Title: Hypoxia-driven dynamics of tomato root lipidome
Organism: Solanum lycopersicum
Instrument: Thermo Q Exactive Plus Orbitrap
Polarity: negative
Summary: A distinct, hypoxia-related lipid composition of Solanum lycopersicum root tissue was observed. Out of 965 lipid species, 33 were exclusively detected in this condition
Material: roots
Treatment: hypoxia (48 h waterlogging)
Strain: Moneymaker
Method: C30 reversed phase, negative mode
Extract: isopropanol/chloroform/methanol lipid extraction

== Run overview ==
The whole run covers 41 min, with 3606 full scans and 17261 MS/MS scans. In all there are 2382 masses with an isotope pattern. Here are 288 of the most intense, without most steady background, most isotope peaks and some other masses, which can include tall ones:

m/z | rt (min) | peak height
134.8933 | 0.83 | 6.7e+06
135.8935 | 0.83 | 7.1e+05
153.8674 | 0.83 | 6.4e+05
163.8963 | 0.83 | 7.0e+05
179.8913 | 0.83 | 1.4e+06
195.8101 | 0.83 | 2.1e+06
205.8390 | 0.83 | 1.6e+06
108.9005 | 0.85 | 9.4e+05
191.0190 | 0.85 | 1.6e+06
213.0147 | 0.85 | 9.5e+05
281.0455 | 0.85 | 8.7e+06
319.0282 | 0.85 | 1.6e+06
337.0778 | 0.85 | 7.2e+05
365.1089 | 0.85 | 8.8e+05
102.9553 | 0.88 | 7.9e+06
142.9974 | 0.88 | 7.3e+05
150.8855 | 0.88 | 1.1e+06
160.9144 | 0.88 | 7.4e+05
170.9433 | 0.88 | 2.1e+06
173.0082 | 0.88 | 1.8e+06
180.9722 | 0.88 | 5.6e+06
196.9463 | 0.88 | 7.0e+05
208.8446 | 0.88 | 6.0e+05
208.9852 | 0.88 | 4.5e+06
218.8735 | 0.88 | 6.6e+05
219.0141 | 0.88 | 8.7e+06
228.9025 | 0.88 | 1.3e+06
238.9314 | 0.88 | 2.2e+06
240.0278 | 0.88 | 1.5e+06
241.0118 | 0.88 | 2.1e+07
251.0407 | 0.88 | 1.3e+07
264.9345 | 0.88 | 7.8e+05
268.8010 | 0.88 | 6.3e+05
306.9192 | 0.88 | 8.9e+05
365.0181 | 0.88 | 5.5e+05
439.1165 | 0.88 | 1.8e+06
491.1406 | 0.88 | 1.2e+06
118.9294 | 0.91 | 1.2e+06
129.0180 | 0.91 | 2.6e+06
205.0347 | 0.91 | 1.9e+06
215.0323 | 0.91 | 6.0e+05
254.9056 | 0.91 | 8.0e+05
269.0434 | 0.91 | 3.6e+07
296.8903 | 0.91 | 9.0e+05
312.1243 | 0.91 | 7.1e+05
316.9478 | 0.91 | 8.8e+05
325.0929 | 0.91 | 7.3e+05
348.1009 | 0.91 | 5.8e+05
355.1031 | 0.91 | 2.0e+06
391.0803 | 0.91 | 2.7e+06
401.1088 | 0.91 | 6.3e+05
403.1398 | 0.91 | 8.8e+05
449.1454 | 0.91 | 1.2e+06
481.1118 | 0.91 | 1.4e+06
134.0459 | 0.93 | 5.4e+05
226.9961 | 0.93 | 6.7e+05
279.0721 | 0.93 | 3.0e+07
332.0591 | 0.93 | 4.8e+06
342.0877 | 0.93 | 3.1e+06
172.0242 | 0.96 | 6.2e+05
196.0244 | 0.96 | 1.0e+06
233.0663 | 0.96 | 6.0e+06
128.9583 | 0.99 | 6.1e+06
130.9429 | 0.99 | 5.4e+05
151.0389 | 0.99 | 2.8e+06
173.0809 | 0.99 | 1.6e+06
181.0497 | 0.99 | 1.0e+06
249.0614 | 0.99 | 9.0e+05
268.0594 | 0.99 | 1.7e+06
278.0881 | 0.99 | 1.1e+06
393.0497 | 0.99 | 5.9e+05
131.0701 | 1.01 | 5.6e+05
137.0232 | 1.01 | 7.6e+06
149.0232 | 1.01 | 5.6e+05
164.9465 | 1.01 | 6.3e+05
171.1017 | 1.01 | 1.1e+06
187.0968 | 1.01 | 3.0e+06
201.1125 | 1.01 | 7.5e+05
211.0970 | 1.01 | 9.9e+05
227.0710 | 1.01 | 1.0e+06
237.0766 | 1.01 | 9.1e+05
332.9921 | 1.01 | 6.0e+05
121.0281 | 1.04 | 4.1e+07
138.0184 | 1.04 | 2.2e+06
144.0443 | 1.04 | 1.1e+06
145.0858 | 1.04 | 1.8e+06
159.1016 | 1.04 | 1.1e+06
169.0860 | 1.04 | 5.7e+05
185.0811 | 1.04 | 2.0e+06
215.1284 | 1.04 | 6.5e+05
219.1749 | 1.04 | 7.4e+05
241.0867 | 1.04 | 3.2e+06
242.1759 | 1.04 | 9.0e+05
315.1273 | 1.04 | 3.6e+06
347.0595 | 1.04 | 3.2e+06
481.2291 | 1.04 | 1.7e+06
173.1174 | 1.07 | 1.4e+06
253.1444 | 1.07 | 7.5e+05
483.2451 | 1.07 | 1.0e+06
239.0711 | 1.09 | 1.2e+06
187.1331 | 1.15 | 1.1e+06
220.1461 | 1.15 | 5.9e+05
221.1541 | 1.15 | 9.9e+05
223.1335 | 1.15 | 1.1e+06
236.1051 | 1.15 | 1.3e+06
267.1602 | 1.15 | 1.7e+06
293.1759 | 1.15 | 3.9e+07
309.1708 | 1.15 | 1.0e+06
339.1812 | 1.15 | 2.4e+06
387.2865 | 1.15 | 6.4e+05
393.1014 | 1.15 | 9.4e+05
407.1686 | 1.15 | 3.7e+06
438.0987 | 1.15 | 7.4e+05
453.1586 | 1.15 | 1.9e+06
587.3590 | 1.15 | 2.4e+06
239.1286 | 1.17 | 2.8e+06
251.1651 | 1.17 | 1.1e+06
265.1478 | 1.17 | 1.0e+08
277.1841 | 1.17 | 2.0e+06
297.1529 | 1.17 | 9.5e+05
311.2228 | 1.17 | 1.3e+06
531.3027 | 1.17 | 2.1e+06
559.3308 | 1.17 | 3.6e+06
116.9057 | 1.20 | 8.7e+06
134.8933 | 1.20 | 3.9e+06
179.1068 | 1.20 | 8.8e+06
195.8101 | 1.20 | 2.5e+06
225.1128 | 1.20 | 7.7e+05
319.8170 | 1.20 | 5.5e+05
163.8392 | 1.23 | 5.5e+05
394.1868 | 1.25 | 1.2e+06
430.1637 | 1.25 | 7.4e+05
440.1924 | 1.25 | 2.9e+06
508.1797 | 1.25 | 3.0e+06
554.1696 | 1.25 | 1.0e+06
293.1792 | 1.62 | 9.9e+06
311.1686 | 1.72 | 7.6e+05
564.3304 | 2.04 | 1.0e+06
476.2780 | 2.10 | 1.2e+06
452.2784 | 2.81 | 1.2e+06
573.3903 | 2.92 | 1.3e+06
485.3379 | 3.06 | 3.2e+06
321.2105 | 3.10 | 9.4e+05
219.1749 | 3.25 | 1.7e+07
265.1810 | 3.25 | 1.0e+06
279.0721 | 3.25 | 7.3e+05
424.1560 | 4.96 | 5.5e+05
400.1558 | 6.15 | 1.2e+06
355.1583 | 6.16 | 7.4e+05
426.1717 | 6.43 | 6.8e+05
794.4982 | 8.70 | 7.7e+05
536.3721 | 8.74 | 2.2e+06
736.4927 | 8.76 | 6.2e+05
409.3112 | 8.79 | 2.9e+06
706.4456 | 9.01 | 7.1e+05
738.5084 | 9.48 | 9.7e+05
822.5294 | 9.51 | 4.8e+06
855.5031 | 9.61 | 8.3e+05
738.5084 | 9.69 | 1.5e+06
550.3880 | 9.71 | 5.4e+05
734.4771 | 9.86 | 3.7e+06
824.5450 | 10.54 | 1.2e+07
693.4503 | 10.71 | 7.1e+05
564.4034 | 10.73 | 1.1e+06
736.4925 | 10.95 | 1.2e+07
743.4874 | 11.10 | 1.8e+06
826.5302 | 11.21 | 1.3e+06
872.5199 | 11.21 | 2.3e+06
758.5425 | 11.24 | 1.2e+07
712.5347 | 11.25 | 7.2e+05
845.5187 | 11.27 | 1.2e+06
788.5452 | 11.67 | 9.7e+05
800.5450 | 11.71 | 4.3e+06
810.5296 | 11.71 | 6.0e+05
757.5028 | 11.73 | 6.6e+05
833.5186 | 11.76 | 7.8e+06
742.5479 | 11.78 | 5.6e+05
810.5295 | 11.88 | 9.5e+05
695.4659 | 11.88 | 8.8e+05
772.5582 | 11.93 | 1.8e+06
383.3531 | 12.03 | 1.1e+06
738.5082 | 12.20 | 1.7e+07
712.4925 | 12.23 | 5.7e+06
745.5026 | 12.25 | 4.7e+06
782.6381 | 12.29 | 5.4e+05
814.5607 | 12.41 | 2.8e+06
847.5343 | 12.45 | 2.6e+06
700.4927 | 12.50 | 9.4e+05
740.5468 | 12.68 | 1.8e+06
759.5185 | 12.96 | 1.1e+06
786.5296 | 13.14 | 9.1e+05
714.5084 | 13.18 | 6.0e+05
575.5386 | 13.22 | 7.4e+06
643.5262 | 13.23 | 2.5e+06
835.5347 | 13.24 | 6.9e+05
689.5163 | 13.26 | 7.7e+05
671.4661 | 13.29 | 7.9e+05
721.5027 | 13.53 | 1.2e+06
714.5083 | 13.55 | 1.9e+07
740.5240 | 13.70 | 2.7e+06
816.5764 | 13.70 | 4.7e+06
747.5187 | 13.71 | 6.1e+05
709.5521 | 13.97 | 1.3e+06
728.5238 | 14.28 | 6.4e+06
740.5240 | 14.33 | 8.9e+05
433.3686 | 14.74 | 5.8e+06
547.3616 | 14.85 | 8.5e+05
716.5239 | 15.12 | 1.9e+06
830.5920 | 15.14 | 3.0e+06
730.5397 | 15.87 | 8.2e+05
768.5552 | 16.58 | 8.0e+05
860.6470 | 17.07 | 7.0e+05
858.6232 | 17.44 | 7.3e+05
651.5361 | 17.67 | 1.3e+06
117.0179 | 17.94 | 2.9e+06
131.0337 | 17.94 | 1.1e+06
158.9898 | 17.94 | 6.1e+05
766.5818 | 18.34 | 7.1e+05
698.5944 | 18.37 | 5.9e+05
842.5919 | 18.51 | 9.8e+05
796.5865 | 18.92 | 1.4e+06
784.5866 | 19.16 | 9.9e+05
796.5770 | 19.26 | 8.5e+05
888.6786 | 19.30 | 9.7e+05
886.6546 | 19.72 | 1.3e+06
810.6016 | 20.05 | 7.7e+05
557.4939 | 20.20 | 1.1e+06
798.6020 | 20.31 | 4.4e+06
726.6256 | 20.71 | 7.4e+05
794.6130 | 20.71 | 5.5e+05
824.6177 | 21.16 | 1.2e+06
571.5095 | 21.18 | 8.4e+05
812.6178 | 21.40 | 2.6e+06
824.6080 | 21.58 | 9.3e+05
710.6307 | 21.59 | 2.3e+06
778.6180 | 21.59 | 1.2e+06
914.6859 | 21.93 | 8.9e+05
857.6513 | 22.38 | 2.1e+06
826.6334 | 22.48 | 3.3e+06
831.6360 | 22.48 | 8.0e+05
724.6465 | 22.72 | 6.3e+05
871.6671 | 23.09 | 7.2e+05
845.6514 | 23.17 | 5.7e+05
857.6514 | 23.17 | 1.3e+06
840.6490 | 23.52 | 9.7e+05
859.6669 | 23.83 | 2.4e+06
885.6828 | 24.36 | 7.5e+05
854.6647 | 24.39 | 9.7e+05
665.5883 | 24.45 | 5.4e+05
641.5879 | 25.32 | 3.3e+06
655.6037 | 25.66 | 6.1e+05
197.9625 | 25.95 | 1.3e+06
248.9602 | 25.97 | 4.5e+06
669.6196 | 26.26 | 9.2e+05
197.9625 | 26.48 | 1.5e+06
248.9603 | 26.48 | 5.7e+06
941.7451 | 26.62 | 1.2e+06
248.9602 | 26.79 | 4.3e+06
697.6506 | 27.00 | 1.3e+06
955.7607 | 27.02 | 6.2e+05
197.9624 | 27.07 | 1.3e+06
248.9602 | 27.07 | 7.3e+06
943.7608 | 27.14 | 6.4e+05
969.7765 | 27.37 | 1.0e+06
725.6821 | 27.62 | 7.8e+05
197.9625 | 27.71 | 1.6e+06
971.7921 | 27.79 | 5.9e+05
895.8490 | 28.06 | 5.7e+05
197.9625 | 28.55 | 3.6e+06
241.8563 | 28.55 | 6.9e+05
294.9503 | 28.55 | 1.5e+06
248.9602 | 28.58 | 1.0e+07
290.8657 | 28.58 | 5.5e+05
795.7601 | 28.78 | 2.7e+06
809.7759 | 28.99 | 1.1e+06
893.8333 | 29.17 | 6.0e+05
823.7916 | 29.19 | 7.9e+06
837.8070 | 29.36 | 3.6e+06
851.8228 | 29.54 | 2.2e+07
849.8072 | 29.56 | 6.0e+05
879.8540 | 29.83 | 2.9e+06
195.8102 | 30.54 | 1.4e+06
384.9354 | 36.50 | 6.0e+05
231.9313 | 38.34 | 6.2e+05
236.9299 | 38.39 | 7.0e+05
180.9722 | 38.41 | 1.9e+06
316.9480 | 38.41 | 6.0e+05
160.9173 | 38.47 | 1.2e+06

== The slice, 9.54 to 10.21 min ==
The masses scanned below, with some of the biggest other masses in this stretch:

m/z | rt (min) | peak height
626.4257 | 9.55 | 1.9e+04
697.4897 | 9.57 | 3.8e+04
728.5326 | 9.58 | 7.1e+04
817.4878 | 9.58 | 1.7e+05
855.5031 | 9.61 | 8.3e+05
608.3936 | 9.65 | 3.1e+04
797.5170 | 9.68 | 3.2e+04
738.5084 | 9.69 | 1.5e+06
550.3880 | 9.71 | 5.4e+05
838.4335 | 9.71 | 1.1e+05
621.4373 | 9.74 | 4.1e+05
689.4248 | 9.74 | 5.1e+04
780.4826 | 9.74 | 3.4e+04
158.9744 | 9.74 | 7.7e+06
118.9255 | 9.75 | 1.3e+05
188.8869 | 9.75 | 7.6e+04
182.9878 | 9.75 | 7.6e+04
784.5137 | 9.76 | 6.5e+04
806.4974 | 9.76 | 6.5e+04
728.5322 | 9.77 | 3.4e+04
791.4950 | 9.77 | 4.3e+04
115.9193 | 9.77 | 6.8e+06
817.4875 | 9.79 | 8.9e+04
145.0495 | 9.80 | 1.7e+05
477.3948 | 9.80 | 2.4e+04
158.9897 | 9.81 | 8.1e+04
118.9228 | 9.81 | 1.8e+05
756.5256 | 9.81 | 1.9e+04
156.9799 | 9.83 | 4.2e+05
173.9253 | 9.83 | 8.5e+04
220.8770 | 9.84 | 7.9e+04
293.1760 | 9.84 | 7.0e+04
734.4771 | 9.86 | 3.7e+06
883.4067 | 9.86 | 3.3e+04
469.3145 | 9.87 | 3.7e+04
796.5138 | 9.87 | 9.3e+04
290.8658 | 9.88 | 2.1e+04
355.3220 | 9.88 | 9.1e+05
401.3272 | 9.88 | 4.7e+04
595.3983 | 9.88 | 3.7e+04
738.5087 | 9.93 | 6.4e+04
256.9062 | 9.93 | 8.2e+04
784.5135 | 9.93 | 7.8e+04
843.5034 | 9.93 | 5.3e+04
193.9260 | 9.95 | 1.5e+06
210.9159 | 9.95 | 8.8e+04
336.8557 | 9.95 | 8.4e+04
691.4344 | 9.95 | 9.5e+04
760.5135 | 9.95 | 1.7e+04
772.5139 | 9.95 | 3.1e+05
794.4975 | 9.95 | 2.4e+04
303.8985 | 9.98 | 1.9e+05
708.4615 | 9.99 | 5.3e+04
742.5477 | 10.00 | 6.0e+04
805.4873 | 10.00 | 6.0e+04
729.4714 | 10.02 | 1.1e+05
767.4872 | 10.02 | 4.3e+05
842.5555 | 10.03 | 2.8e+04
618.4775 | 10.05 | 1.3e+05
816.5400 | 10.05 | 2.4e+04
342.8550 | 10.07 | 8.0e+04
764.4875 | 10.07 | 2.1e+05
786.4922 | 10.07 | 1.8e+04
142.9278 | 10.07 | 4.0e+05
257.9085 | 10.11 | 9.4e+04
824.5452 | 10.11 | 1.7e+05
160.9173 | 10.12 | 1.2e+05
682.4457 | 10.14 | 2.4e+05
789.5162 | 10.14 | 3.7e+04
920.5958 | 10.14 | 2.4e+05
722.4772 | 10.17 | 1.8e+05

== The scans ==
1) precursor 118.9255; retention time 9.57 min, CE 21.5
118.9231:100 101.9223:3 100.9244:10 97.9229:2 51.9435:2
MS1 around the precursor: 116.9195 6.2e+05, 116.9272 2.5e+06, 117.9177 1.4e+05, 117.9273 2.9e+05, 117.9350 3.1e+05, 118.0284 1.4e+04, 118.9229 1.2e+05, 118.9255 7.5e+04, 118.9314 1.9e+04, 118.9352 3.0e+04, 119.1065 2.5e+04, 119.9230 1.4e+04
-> Likely inorganic or metal-containing ion. Estimated probability 0.65. The spectrum may be mixed.

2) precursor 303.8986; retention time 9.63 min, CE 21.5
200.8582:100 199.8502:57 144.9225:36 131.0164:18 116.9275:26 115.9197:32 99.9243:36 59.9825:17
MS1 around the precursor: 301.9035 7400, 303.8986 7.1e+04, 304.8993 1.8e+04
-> Likely inorganic or metal-containing ion. Estimated probability 0.80.

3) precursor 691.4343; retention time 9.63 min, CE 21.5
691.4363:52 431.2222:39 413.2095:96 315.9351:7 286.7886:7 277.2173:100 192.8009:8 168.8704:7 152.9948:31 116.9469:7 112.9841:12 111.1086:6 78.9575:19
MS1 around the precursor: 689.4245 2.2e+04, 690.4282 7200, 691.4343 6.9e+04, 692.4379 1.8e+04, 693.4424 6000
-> Lipid: PA 18:3_18:3 (C39H65O8P, [M-H]-).
Peaks:
  691.4363 C39H64O8P- precursor
  413.2095 C21H34O6P-
  277.2173 C18H29O2-
  152.9948 C3H6O5P-

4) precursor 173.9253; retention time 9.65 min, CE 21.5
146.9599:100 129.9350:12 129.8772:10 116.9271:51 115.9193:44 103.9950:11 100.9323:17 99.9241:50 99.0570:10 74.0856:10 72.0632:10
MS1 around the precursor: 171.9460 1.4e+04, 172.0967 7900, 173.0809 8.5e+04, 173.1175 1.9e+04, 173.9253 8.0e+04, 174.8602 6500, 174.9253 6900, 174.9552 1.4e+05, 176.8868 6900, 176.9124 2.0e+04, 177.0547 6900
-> Likely inorganic or metal-containing ion. Estimated probability 0.80.

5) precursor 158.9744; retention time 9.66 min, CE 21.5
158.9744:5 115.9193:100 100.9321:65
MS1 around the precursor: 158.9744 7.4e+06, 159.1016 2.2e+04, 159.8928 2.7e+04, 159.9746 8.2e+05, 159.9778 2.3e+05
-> Likely inorganic or metal-containing ion. Estimated probability 0.80.

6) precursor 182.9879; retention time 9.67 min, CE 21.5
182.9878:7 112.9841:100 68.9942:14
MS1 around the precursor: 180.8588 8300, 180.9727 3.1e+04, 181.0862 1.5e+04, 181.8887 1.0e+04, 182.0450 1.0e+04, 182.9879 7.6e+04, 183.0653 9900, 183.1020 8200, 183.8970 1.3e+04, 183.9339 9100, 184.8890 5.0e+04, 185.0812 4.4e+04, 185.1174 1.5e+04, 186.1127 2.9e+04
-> Likely inorganic or metal-containing ion. This scan alone may not settle the call. Estimated probability 0.78.

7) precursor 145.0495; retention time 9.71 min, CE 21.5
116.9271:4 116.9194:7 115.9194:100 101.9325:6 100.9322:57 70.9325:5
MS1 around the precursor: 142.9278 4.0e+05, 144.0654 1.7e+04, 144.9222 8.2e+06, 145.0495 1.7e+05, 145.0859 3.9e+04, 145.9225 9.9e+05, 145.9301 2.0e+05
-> Likely inorganic or metal-containing ion. Estimated probability 0.80. The spectrum may be mixed.

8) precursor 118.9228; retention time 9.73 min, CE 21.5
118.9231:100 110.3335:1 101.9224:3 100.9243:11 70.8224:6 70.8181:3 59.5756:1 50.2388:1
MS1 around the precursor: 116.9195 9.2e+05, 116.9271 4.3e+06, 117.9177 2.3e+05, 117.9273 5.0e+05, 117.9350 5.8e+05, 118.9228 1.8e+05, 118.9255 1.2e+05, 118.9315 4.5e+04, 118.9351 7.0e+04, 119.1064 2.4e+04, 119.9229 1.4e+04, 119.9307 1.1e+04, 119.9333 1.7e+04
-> Likely inorganic or metal-containing ion. This scan alone may not settle the call. Estimated probability 0.78. The spectrum may be mixed.

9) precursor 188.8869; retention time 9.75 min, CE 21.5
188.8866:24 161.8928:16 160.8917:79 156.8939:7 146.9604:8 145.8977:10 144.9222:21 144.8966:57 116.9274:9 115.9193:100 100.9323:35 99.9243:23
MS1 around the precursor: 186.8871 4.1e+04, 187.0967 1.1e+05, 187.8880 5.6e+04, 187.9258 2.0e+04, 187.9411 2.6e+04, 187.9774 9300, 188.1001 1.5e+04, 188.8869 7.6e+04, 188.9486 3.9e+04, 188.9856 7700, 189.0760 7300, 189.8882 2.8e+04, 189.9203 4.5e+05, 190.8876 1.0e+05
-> Likely inorganic or metal-containing ion. Estimated probability 0.80.

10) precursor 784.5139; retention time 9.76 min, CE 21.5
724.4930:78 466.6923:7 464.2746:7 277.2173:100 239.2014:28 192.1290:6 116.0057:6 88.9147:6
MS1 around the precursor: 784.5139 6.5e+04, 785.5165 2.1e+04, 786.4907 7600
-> The fragments point to phosphatidylcholine: PC 15:1_18:3, C41H74NO8P, [M+HCOO]-.
Peaks:
  724.4930 C40H71NO8P-
  277.2173 C18H29O2-
  239.2014 C15H27O2-

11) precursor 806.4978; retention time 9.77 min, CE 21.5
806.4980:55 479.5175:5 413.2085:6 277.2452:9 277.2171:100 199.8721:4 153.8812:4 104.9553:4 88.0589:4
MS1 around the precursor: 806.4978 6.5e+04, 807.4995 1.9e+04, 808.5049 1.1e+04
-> Appears at about the same time as scan 10, and together they fit one molecule, C41H74NO8P, as [M+HCOO]- there and [M-H+HCOONa]- here. Without that clue: Probably PS 38:6, C44H74NO10P, as [M-H]-. Estimated probability 0.80.
Peaks:
  806.4980 C44H73NO10P- precursor
  413.2085 C21H34O6P-
  277.2171 C18H29O2-

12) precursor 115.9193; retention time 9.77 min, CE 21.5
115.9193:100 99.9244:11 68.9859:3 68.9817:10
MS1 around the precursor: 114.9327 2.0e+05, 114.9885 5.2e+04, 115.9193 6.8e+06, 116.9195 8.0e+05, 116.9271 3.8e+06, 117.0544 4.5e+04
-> Likely inorganic or metal-containing ion. Estimated probability 0.80.

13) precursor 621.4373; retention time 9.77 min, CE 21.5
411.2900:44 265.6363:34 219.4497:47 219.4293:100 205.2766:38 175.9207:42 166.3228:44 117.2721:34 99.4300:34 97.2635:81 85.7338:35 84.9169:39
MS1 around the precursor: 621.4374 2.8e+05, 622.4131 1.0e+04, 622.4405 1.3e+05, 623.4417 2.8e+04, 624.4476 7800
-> Ion formula probably C36H61O8-. This scan alone may not settle the call. Much of the strong signal is not assigned to this ion.

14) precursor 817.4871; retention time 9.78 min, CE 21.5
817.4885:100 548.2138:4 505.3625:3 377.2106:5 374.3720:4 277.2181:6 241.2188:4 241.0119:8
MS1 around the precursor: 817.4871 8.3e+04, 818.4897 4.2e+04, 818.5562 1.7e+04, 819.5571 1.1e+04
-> Likely formula C42H75O13P ([M-H]-, ion C42H74O13P-). Estimated probability 0.90. Class: Glycerophospholipids.
Peaks:
  817.4885 C42H74O13P- precursor
  377.2106 C18H34O6P-
  277.2181 C18H29O2-
  241.0119 C6H10O8P-

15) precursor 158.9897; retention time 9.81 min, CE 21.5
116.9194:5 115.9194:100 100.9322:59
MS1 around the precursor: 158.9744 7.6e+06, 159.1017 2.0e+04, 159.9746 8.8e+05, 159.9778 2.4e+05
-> Likely inorganic or metal-containing ion. Estimated probability 0.80. The spectrum may be mixed.

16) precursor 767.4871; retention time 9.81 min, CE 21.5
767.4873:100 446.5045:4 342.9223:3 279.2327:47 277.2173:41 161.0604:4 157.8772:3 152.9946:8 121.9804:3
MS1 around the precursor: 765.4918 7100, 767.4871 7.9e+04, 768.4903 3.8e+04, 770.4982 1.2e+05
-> Level 3: PG 18:2_18:3 | C42H73O10P | [M-H]-.
Peaks:
  767.4873 C42H72O10P- precursor
  279.2327 C18H31O2-
  277.2173 C18H29O2-
  161.0604 C10H9O2-

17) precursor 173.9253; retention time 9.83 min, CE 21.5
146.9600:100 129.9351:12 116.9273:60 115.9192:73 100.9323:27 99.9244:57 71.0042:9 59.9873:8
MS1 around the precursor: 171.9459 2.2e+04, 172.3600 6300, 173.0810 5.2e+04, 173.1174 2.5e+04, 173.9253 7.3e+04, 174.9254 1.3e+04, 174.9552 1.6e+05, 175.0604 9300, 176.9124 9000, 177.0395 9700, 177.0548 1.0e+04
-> Likely inorganic or metal-containing ion. Estimated probability 0.80.

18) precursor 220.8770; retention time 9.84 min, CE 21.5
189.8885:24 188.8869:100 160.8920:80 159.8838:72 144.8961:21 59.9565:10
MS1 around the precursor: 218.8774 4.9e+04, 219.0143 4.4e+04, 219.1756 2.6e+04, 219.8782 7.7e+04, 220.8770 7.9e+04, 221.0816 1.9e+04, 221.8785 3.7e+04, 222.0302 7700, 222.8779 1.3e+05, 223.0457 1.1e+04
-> Likely inorganic or metal-containing ion. Estimated probability 0.80.

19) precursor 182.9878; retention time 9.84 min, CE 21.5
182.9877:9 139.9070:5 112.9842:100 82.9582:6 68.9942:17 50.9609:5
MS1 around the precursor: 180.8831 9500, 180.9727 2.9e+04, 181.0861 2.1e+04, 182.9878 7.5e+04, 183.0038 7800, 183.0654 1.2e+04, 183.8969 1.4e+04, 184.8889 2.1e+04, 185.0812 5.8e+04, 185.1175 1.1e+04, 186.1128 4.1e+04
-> Likely inorganic or metal-containing ion. This scan alone may not settle the call. Estimated probability 0.78.

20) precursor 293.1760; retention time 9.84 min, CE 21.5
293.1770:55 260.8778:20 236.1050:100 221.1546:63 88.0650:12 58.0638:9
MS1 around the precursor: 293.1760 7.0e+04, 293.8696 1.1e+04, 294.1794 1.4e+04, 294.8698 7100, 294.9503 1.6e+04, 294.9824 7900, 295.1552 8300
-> Likely formula C17H26O4 ([M-H]-, ion C17H25O4-). Estimated probability 0.98.
Ranked candidates for C17H26O4 [M-H]-:
  CC(C)(C)C1=CC(O)(CCC(=O)O)C=C(C(C)(C)C)C1=O (0.36)
  CCOC(=O)C1=CC(O)(C(C)(C)C)C(=O)C(C(C)(C)C)=C1 (0.04)
  (3,5-ditert-butyl-4-hydroxyphenyl) 3-hydroxypropanoate, CC(C)(C)c1cc(OC(=O)CCO)cc(C(C)(C)C)c1O (0.04)
  something else (0.56)
Peaks:
  293.1770 C17H25O4- precursor
  236.1050 C13H16O4-•
  221.1546 C14H21O2-

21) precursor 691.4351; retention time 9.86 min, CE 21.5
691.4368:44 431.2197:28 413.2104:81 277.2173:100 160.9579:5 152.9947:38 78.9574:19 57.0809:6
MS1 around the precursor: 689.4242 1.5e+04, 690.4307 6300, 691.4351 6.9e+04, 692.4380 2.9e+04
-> [M-H]- of PA 18:3_18:3, C39H65O8P (rule-based lipid annotation).
Peaks:
  691.4368 C39H64O8P- precursor
  431.2197 C21H36O7P-
  413.2104 C21H34O6P-
  277.2173 C18H29O2-

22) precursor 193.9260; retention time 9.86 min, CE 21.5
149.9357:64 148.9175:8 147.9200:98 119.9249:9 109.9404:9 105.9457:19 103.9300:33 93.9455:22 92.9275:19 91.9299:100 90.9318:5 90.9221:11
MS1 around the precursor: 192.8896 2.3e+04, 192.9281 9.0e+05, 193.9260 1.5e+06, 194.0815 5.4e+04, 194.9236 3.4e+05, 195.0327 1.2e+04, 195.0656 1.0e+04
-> Likely inorganic or metal-containing ion. Estimated probability 0.80.

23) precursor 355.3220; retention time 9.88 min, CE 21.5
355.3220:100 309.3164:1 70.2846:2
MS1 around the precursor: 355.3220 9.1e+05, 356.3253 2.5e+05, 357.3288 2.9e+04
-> The ion is C22H43O3-. This scan alone may not settle the call.

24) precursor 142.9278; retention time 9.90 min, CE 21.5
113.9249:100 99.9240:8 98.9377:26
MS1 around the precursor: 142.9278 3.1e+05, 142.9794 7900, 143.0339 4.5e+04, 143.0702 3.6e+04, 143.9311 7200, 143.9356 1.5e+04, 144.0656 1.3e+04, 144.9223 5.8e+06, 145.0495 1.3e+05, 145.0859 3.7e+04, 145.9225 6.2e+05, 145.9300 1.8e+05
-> Likely inorganic or metal-containing ion. Estimated probability 0.80.

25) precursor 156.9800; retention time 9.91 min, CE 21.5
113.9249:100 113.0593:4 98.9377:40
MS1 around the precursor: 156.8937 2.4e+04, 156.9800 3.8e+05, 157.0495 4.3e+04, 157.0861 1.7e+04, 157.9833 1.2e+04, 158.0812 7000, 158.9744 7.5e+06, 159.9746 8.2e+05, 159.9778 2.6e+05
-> Likely inorganic or metal-containing ion. Estimated probability 0.80.

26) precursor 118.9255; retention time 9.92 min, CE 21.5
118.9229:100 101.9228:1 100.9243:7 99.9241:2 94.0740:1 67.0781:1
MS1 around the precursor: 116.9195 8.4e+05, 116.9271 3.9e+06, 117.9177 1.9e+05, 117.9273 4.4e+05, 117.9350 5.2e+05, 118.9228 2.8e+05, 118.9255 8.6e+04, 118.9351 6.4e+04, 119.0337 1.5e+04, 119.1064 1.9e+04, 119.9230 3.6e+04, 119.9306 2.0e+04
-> Likely inorganic or metal-containing ion. Estimated probability 0.65.

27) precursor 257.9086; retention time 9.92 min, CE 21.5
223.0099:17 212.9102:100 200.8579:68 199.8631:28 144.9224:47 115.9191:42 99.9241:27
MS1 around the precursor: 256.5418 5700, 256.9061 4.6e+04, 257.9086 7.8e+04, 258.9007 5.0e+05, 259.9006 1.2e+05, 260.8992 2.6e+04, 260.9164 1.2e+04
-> Likely inorganic or metal-containing ion. Estimated probability 0.80.

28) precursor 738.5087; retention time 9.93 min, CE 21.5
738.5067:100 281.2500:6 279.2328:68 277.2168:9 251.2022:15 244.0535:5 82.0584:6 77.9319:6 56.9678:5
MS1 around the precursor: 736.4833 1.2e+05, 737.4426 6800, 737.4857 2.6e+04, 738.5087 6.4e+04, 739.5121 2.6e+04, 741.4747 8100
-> The ion is C41H73NO8P-. Estimated probability 1.00. Class: Glycerophospholipids.
Peaks:
  738.5067 C41H73NO8P- precursor
  279.2328 C18H31O2-
  277.2168 C18H29O2-
  251.2022 C16H27O2-

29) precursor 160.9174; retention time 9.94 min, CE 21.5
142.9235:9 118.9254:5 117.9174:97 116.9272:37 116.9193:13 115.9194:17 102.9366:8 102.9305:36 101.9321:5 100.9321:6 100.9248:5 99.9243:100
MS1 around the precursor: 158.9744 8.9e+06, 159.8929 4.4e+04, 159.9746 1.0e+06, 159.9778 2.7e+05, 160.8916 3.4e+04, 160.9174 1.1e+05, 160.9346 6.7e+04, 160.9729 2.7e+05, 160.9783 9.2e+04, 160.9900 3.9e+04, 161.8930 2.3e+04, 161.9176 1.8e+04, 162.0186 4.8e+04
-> Likely inorganic or metal-containing ion. Estimated probability 0.80. The spectrum may be mixed.

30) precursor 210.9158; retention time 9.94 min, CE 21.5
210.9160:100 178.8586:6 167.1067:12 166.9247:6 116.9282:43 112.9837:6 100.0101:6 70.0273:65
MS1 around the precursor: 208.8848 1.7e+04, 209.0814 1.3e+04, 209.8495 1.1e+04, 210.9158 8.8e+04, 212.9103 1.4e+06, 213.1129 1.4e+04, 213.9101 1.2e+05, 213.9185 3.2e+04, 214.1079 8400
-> Likely inorganic or metal-containing ion. This scan alone may not settle the call. Estimated probability 0.78.

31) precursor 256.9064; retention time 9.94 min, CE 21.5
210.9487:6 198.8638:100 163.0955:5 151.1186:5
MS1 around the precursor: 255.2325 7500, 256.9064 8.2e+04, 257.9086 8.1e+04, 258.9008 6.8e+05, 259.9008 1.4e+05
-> Likely inorganic or metal-containing ion. This scan alone may not settle the call. Estimated probability 0.78.

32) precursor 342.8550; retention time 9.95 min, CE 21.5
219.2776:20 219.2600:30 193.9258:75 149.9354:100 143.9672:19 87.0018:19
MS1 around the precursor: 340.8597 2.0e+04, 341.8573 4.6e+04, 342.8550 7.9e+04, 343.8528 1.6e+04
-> Likely inorganic or metal-containing ion. Estimated probability 0.80.

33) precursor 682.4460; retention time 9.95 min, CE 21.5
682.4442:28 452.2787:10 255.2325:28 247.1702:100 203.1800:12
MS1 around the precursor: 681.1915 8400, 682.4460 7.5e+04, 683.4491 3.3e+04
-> phosphatidylethanolamine; PE 16:0_16:4; C37H66NO8P; [M-H]-.
Peaks:
  682.4442 C37H65NO8P- precursor
  452.2787 C21H43NO7P-
  255.2325 C16H31O2-
  247.1702 C16H23O2-
  203.1800 C15H23-

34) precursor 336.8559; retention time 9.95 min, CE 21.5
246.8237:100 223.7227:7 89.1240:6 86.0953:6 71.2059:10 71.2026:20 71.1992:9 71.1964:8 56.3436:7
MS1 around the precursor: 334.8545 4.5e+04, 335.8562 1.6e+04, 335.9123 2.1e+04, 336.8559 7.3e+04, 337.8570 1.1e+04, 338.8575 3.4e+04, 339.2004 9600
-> Likely inorganic or metal-containing ion. This scan alone may not settle the call. Estimated probability 0.78.

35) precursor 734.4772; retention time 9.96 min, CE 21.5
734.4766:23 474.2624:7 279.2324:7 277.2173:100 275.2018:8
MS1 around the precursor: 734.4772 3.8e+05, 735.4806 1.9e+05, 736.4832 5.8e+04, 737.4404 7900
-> [M-H]- of PE 18:3_18:3, C41H70NO8P (rule-based lipid annotation).
Peaks:
  734.4766 C41H69NO8P- precursor
  474.2624 C23H41NO7P-
  279.2324 C18H31O2-
  277.2173 C18H29O2-
  275.2018 C18H27O2-

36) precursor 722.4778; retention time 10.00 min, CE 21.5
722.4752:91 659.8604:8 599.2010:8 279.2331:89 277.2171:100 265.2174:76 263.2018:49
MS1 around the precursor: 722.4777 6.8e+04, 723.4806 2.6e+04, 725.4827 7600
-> Likely formula C40H70NO8P ([M-H]-, ion C40H69NO8P-). Estimated probability 0.99.
Peaks:
  722.4752 C40H69NO8P- precursor
  279.2331 C18H31O2-
  277.2171 C18H29O2-
  265.2174 C17H29O2-
  263.2018 C17H27O2-

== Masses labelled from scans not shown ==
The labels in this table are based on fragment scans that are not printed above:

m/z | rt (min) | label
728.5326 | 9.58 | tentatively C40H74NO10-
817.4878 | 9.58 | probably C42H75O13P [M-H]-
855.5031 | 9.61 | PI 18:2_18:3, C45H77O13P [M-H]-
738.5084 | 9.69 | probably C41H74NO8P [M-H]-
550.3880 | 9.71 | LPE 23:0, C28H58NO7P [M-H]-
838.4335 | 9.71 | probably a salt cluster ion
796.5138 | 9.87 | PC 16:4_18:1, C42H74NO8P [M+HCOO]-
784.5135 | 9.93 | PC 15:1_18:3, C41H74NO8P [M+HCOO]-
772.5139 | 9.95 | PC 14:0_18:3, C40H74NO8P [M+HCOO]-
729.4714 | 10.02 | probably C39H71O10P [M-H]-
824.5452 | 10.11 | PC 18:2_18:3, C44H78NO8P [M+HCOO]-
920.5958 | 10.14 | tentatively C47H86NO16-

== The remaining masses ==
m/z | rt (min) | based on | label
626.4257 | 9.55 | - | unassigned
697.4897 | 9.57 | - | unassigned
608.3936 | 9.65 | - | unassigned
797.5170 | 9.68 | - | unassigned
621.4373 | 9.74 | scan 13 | tentatively C36H61O8- (the spectrum may be mixed)
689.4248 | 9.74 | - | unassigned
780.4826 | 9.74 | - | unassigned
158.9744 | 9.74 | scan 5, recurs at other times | probably an inorganic or metal-containing ion (perhaps background, or a peak's tail)
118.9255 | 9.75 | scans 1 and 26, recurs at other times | probably an inorganic or metal-containing ion (perhaps background, or a peak's tail)
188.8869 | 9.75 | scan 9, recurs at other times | probably an inorganic or metal-containing ion (perhaps background, or a peak's tail)
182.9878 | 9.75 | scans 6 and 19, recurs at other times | probably an inorganic or metal-containing ion (perhaps background, or a peak's tail)
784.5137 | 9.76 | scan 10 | PC 15:1_18:3, C41H74NO8P [M+HCOO]-
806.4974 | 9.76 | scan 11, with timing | likely PS 38:6, C44H74NO10P [M-H]-, though it may just be [M-H+HCOONa]- of the molecule that gives 784.5137 (PC 15:1_18:3)
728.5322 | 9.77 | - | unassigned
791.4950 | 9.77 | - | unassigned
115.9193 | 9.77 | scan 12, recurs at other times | probably an inorganic or metal-containing ion (perhaps background, or a peak's tail)
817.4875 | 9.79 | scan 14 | probably C42H75O13P [M-H]-
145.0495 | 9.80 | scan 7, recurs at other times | probably an inorganic or metal-containing ion (perhaps background, or a peak's tail)
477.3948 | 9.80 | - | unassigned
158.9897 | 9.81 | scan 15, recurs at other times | probably an inorganic or metal-containing ion (perhaps background, or a peak's tail)
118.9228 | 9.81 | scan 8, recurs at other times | probably an inorganic or metal-containing ion (perhaps background, or a peak's tail)
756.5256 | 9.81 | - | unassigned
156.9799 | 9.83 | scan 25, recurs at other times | probably an inorganic or metal-containing ion (perhaps background, or a peak's tail)
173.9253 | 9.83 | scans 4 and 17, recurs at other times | probably an inorganic or metal-containing ion (perhaps background, or a peak's tail)
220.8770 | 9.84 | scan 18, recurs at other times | probably an inorganic or metal-containing ion (perhaps background, or a peak's tail)
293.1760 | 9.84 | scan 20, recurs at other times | probably C17H26O4 [M-H]- (perhaps background, or a peak's tail)
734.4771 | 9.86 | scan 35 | PE 18:3_18:3, C41H70NO8P [M-H]-
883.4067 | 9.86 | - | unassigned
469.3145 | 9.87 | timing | probably [M+CF3COO]- of the molecule that gives 355.3220 (C22H44O3)
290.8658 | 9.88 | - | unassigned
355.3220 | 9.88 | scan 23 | probably C22H43O3-, which with 401.3272 and 469.3145 fits [M-H]- of C22H44O3
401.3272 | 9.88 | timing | probably [M+HCOO]- of the molecule that gives 355.3220 (C22H44O3)
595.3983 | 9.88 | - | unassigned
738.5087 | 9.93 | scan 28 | C41H73NO8P-
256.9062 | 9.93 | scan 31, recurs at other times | probably an inorganic or metal-containing ion (perhaps background, or a peak's tail)
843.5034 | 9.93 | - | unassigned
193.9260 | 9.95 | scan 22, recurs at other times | probably an inorganic or metal-containing ion (perhaps background, or a peak's tail)
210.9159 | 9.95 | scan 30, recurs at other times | probably an inorganic or metal-containing ion (perhaps background, or a peak's tail)
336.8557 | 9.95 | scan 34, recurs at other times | probably an inorganic or metal-containing ion (perhaps background, or a peak's tail)
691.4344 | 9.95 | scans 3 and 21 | PA 18:3_18:3, C39H65O8P [M-H]-
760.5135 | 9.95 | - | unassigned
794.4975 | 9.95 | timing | probably [M-H+HCOONa]- of the molecule that gives 772.5139 (PC 14:0_18:3)
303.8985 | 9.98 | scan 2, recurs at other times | probably an inorganic or metal-containing ion (perhaps background, or a peak's tail)
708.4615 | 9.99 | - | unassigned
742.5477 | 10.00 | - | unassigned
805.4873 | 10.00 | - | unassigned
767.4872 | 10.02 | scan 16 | PG 18:2_18:3 or its isomer BMP, C42H73O10P [M-H]-
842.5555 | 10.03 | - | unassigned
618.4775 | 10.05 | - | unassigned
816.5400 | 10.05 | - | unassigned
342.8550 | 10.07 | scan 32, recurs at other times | probably an inorganic or metal-containing ion (perhaps background, or a peak's tail)
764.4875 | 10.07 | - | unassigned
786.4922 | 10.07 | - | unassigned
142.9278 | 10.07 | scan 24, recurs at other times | probably an inorganic or metal-containing ion (perhaps background, or a peak's tail)
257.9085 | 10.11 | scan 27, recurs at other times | probably an inorganic or metal-containing ion (perhaps background, or a peak's tail)
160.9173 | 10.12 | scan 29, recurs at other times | probably an inorganic or metal-containing ion (perhaps background, or a peak's tail)
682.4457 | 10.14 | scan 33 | PE 16:0_16:4, C37H66NO8P [M-H]-
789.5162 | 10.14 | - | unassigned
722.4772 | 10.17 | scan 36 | probably C40H70NO8P [M-H]-

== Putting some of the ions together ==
- At 9.88 min, 3 masses probably come from one molecule, C22H44O3: 355.3220 [M-H]-, 401.3272 [M+HCOO]- and 469.3145 [M+CF3COO]-.
- At 9.95 min, 2 masses probably come from one molecule, PC 14:0_18:3 (C40H74NO8P): 772.5139 [M+HCOO]- and 794.4975 [M-H+HCOONa]-.